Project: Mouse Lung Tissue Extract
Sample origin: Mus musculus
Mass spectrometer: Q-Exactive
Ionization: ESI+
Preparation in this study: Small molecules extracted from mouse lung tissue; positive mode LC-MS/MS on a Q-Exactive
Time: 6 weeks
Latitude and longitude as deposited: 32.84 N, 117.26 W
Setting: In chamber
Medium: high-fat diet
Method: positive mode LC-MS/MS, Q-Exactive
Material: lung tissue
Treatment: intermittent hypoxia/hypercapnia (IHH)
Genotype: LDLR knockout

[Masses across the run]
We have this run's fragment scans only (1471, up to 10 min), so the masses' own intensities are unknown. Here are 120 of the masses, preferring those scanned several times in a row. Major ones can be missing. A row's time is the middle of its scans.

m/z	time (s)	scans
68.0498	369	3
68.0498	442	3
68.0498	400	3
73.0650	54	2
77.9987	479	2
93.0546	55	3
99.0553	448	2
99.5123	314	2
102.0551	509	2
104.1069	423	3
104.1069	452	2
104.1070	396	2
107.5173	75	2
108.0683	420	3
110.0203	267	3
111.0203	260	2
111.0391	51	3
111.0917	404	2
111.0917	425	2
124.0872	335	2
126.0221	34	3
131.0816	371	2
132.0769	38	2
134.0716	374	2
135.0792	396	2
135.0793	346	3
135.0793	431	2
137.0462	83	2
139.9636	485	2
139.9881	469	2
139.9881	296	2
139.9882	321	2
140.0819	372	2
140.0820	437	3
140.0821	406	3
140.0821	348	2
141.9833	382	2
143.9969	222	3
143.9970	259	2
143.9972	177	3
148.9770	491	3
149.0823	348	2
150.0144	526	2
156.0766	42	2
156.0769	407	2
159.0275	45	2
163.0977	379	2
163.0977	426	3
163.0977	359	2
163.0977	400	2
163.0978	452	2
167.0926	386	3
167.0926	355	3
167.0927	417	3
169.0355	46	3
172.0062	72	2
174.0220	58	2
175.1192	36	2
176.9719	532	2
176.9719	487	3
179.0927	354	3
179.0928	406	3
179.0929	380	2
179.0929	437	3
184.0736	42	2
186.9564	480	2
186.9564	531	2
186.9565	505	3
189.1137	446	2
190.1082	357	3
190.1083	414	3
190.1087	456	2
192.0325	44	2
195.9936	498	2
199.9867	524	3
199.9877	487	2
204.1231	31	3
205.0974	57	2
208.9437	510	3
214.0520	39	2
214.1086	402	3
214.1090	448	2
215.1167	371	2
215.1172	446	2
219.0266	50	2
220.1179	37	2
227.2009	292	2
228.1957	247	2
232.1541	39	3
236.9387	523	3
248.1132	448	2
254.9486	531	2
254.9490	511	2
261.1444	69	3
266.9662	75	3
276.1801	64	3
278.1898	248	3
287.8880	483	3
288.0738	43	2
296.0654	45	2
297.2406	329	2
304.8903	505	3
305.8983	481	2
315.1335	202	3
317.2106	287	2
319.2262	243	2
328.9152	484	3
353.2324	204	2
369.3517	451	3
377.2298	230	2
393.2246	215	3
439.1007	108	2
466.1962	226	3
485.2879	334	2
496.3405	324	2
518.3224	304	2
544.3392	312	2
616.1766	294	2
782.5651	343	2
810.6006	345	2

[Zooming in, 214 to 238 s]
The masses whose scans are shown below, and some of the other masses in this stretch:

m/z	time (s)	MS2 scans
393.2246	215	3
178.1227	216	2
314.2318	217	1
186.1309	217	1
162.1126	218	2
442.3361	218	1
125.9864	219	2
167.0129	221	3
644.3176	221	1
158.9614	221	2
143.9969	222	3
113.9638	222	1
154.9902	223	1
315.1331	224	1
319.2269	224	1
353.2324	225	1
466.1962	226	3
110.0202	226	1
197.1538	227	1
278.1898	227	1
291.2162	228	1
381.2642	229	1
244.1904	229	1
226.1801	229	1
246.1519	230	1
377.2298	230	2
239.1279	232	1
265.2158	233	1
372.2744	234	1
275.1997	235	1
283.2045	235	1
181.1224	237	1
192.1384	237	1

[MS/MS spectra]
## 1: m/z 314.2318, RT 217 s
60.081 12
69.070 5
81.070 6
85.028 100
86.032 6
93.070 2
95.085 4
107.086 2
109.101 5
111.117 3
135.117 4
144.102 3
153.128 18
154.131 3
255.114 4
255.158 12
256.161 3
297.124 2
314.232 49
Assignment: CAR 10:1, C17H31NO4, [M+H]+; acylcarnitine by its class-specific fragments. The chain is known only by its carbons and double bonds.

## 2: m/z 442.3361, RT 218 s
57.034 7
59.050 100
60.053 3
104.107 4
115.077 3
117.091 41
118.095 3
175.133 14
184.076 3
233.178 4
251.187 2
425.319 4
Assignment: [M+NH4]+ of C21H44O8, probably PPG (7), CC(O)COC(C)COC(C)COC(C)COC(C)COC(C)COC(C)CO. Estimated probability 0.85. Class: Organooxygen compounds.
Chance of each structure for C21H44O8 [M+NH4]+: PPG (7), CC(O)COC(C)COC(C)COC(C)COC(C)COC(C)COC(C)CO (0.85); CC(O)COCC(C)OCC(C)OCC(C)OCC(C)OCC(C)OCC(C)O (0.03); not listed (0.12)

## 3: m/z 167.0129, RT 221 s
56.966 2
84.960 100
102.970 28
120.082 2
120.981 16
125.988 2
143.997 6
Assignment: Likely inorganic or metal-containing ion. Estimated probability 0.80.

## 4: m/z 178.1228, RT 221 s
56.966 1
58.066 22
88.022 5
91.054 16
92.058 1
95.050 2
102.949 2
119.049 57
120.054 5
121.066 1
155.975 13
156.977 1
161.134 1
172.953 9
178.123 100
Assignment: Ion C11H16NO+, likely [M+H]+ of C11H15NO; structure open. This scan alone may not settle the call. Estimated probability 0.88.

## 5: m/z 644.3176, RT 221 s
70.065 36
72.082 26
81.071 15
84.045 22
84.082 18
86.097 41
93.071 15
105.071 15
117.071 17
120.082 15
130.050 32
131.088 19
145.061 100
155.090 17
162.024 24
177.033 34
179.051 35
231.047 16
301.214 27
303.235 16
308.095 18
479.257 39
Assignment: Tentatively CCCCCC=CCC(O)C(C=CC(O)CC=CCCCC(=O)O)SCC(NC(=O)CCC(N)C(=O)O)C(=O)NCC(=O)O or a related isomer (C30H49N3O10S, [M+H]+). Estimated probability 0.51. Class: Carboxylic acids and derivatives.
Chance of each structure for C30H49N3O10S [M+H]+: CCCCCC=CCC(O)C(C=CC(O)CC=CCCCC(=O)O)SCC(NC(=O)CCC(N)C(=O)O)C(=O)NCC(=O)O (0.42); hepoxilin A3-C (14R), CCCCCC(O)C(C=CC(O)CC=CCC=CCCCC(=O)O)SCC(NC(=O)CCC(N)C(=O)O)C(=O)NCC(=O)O (0.04); S-(Prostaglanding A1)-glutathione, CCCCCC(O)C=CC1C(SCC(NC(=O)CCC(N)C(=O)O)C(=O)NCC(=O)O)CC(=O)C1CCCCCCC(=O)O (0.04); 11,12-dihydro-(12R)-hydroxyleukotriene C4, CCCCCC=CCC(O)CC=CC=CC(SCC(NC(=O)CCC(N)C(=O)O)C(=O)NCC(=O)O)C(O)CCCC(=O)O (0.04); not listed (0.46)

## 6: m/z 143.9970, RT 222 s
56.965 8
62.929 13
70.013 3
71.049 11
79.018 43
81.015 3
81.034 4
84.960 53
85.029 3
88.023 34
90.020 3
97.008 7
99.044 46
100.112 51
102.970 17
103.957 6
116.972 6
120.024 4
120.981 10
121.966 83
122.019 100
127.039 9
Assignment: Likely inorganic or metal-containing ion. This scan alone may not settle the call. Estimated probability 0.78.

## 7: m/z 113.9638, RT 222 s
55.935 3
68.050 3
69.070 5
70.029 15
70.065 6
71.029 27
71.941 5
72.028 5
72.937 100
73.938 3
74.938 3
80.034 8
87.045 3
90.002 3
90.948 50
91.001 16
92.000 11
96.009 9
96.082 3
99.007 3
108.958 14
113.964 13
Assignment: Likely iron adduct ion: FeC2H4NO+. Estimated probability 0.97.

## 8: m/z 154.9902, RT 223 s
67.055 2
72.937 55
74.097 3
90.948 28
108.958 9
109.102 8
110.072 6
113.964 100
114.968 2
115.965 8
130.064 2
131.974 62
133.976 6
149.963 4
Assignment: Likely inorganic or metal-containing ion. Estimated probability 0.80.

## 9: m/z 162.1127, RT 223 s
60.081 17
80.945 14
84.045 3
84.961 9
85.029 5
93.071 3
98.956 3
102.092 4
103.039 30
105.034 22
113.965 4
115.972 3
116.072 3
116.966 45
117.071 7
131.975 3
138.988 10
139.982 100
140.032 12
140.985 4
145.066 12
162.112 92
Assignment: Ion formula C7H16NO3+; adduct and structure open. Some main peaks are unassigned, so the spectrum may be mixed.

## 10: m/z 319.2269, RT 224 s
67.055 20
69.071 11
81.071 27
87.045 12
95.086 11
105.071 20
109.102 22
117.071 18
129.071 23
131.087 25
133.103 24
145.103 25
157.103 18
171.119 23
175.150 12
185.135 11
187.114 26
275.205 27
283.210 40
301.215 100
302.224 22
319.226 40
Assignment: Ion formula C20H31O3+; adduct and structure open. This scan alone may not settle the call.

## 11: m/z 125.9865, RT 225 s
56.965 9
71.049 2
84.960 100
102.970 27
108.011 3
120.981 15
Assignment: Likely calcium adduct ion: CaC3H4NO2+. Estimated probability 0.65.

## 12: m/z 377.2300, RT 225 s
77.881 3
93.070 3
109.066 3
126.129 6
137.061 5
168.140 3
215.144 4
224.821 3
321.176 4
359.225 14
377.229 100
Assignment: Ion formula C20H34NaO5+; adduct and structure open. This scan alone may not settle the call.

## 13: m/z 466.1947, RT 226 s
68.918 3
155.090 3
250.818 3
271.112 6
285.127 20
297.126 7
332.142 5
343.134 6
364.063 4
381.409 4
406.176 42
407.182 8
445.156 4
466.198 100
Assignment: Ion C25H28N3O6+, likely [M+H]+ of C25H27N3O6; structure open. Estimated probability 0.71. Class: Tetrapyrroles and derivatives.

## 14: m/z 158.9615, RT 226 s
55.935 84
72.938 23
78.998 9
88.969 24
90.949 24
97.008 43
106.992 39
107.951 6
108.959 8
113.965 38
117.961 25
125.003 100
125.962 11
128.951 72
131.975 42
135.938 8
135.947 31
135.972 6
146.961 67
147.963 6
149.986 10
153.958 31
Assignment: Likely salt cluster ion. Estimated probability 0.80.

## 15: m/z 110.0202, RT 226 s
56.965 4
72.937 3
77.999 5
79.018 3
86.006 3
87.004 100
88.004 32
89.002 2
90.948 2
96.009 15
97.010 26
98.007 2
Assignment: Likely inorganic or metal-containing ion. This scan alone may not settle the call. Estimated probability 0.89.

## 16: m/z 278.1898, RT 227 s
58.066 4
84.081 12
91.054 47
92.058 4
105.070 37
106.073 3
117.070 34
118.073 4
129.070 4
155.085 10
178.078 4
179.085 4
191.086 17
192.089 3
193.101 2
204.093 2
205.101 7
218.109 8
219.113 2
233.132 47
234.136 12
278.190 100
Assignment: Level 2: Amitriptyline | C20H23N | [M+H]+ | CN(C)CCC=C1c2ccccc2CCc2ccccc21. (Dibenzocycloheptenes)

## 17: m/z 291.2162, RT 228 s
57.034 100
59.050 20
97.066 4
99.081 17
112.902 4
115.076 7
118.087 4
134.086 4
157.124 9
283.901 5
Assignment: Tentatively C=CCOCC(C)OCC(C)OCC(C)OCC(C)O or a related isomer (C15H30O5, [M+H]+). Estimated probability 0.51.
Chance of each structure for C15H30O5 [M+H]+: C=CCOCC(C)OCC(C)OCC(C)OCC(C)O (0.40); 2-[2-[2-(2-prop-2-enoxypropoxy)propoxy]propoxy]propan-1-ol, C=CCOC(C)COC(C)COC(C)COC(C)CO (0.18); not listed (0.42)

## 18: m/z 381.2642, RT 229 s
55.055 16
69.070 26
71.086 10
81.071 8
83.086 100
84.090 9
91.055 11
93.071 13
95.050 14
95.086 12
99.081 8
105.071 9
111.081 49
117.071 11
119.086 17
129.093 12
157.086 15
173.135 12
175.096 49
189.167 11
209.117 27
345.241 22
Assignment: Ion formula C22H37O5+; adduct and structure open. Estimated probability 0.99. Class: Fatty Acyls.

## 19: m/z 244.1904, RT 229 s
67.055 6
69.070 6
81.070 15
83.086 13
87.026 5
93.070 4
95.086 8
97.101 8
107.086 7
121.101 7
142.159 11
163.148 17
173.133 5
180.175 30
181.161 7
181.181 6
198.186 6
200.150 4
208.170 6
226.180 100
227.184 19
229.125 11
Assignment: Ion C13H26NO3+, likely [M+H]+ of C13H25NO3; structure open. Estimated probability 0.96. Class: Fatty Acyls.
Chance of each structure for C13H25NO3 [M+H]+: 13-amino-13-oxotridecanoic acid, NC(=O)CCCCCCCCCCCC(=O)O (in silico) (0.21); not listed (0.79)

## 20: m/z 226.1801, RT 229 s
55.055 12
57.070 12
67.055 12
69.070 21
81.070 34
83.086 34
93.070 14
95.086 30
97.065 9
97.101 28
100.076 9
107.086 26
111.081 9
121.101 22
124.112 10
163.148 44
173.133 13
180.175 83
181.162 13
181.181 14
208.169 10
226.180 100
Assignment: Appears at about the same time as scan 19, and the two masses fit one molecule, C13H25NO3, as [M+H]+ there and [M+H-H2O]+ here. So this ion is probably C13H24NO2+.

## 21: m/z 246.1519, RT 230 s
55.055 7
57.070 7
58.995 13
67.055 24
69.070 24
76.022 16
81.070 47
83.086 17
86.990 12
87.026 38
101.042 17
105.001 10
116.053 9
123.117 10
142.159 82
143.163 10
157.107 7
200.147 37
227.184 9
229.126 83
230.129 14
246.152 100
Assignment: [M+H]+ of C12H23NO2S, probably 2-octyl-1,3-thiazolidine-4-carboxylic acid, CCCCCCCCC1NC(C(=O)O)CS1. Estimated probability 0.70. Class: Carboxylic acids and derivatives.
Chance of each structure for C12H23NO2S [M+H]+: 2-octyl-1,3-thiazolidine-4-carboxylic acid, CCCCCCCCC1NC(C(=O)O)CS1 (0.70); not listed (0.30)

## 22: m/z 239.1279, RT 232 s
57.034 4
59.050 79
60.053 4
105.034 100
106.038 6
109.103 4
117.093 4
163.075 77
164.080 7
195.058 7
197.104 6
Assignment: Ion C13H19O4+, likely [M+H]+ of C13H18O4; structure open. Estimated probability 0.98. Class: Benzene and substituted derivatives.
Chance of each structure for C13H18O4 [M+H]+: 1-(1-hydroxypropan-2-yloxy)propan-2-yl benzoate, CC(CO)OCC(C)OC(=O)c1ccccc1 (0.05); 3-(3-hydroxypropoxy)propyl benzoate, O=C(OCCCOCCCO)c1ccccc1 (0.04); 1-(2-hydroxypropoxy)propan-2-yl benzoate, CC(O)COCC(C)OC(=O)c1ccccc1 (0.03); not listed (0.88)

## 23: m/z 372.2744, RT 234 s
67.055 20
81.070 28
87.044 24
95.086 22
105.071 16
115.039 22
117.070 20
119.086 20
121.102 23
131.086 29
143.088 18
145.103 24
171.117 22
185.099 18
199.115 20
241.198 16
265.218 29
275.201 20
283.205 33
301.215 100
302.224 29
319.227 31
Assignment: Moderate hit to dinoprost, CCCCCC(O)C=CC1C(O)CC(O)C1CC=CCCCC(=O)O; C20H34O5 as [M+NH4]+. The formula is firmer than the structure. (Lipids and lipid-like molecules > Fatty Acyls)

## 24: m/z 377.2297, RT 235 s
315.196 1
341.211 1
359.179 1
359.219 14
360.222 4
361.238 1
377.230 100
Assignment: Appears at about the same time as scan 23, and the two masses fit one molecule, C20H34O5, as [M+NH4]+ there and [M+Na]+ here. Tentatively dinoprost, CCCCCC(O)C=CC1C(O)CC(O)C1CC=CCCCC(=O)O (C20H34O5, [M+Na]+). Estimated probability 0.68. Class: Fatty Acyls.
Chance of each structure for C20H34O5 [M+Na]+: dinoprost, CCCCCC(O)C=CC1C(O)CC(O)C1CC=CCCCC(=O)O (0.68); 5-F2c-IsoP, CCCCCC=CCC1C(O)CC(O)C1C=CC(O)CCCC(=O)O (0.05); CCCCCC1C(=O)CC(O)C1C=CC(O)CCCCCCC(=O)O (0.04); CCC(O)C=CC1C(O)CC(O)C1CC=CCCCCCCC(=O)O (0.04); not listed (0.19)

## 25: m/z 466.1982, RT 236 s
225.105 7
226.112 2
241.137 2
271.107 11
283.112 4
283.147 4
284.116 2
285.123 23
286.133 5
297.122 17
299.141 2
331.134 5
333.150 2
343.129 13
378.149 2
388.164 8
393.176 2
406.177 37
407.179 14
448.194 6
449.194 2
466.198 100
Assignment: Ion C25H28N3O6+, likely [M+H]+ of C25H27N3O6; structure open. Estimated probability 0.74. Class: Tetrapyrroles and derivatives.

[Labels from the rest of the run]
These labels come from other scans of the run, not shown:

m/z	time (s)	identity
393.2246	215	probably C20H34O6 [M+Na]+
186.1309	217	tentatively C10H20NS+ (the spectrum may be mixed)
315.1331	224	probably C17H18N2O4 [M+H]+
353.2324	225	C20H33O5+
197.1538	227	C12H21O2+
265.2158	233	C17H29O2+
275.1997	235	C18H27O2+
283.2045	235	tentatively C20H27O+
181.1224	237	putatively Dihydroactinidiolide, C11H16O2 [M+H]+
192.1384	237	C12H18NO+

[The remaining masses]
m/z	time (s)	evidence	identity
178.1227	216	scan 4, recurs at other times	probably C11H15NO [M+H]+ (perhaps background, or a peak's tail)
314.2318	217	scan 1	CAR 10:1, C17H31NO4 [M+H]+
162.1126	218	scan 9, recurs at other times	probably C7H16NO3+ (the spectrum may be mixed) (perhaps background, or a peak's tail)
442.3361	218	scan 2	likely PPG (7), C21H44O8 [M+NH4]+, usually a lab contaminant
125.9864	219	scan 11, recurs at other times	probably a calcium adduct ion (perhaps background, or a peak's tail)
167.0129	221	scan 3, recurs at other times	probably an inorganic or metal-containing ion (perhaps background, or a peak's tail)
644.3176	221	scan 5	tentatively CCCCCC=CCC(O)C(C=CC(O)CC=CCCCC(=O)O)SCC(NC(=O)CCC(N)C(=O)O)C(=O)NCC(=O)O or an isomer, C30H49N3O10S [M+H]+
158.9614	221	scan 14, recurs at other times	probably a salt cluster ion (perhaps background, or a peak's tail)
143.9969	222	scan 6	probably an inorganic or metal-containing ion
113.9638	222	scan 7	probably an iron adduct ion
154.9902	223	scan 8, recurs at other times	probably an inorganic or metal-containing ion (perhaps background, or a peak's tail)
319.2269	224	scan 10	probably C20H31O3+
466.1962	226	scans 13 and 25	probably C25H27N3O6 [M+H]+
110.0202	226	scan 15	probably an inorganic or metal-containing ion
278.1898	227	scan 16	putatively Amitriptyline, C20H23N [M+H]+
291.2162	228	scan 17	tentatively C=CCOCC(C)OCC(C)OCC(C)OCC(C)O or an isomer, C15H30O5 [M+H]+, usually a lab contaminant
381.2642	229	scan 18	C22H37O5+
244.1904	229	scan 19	probably C13H25NO3 [M+H]+
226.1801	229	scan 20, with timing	probably [M+H-H2O]+ of the molecule that gives 244.1904 (C13H25NO3)
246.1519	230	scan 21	likely 2-octyl-1,3-thiazolidine-4-carboxylic acid, C12H23NO2S [M+H]+
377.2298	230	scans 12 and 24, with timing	probably [M+Na]+ of the molecule that gives 372.2744 (tentatively dinoprost or an isomer)
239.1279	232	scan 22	probably C13H18O4 [M+H]+
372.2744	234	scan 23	tentatively dinoprost or an isomer, C20H34O5 [M+NH4]+

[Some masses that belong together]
- At 229 s, 2 masses probably come from one molecule, C13H25NO3: 244.1904 [M+H]+ and 226.1801 [M+H-H2O]+.
- At 234 s, 2 masses probably come from one molecule, tentatively dinoprost or an isomer (C20H34O5): 372.2744 [M+NH4]+ and 377.2298 [M+Na]+.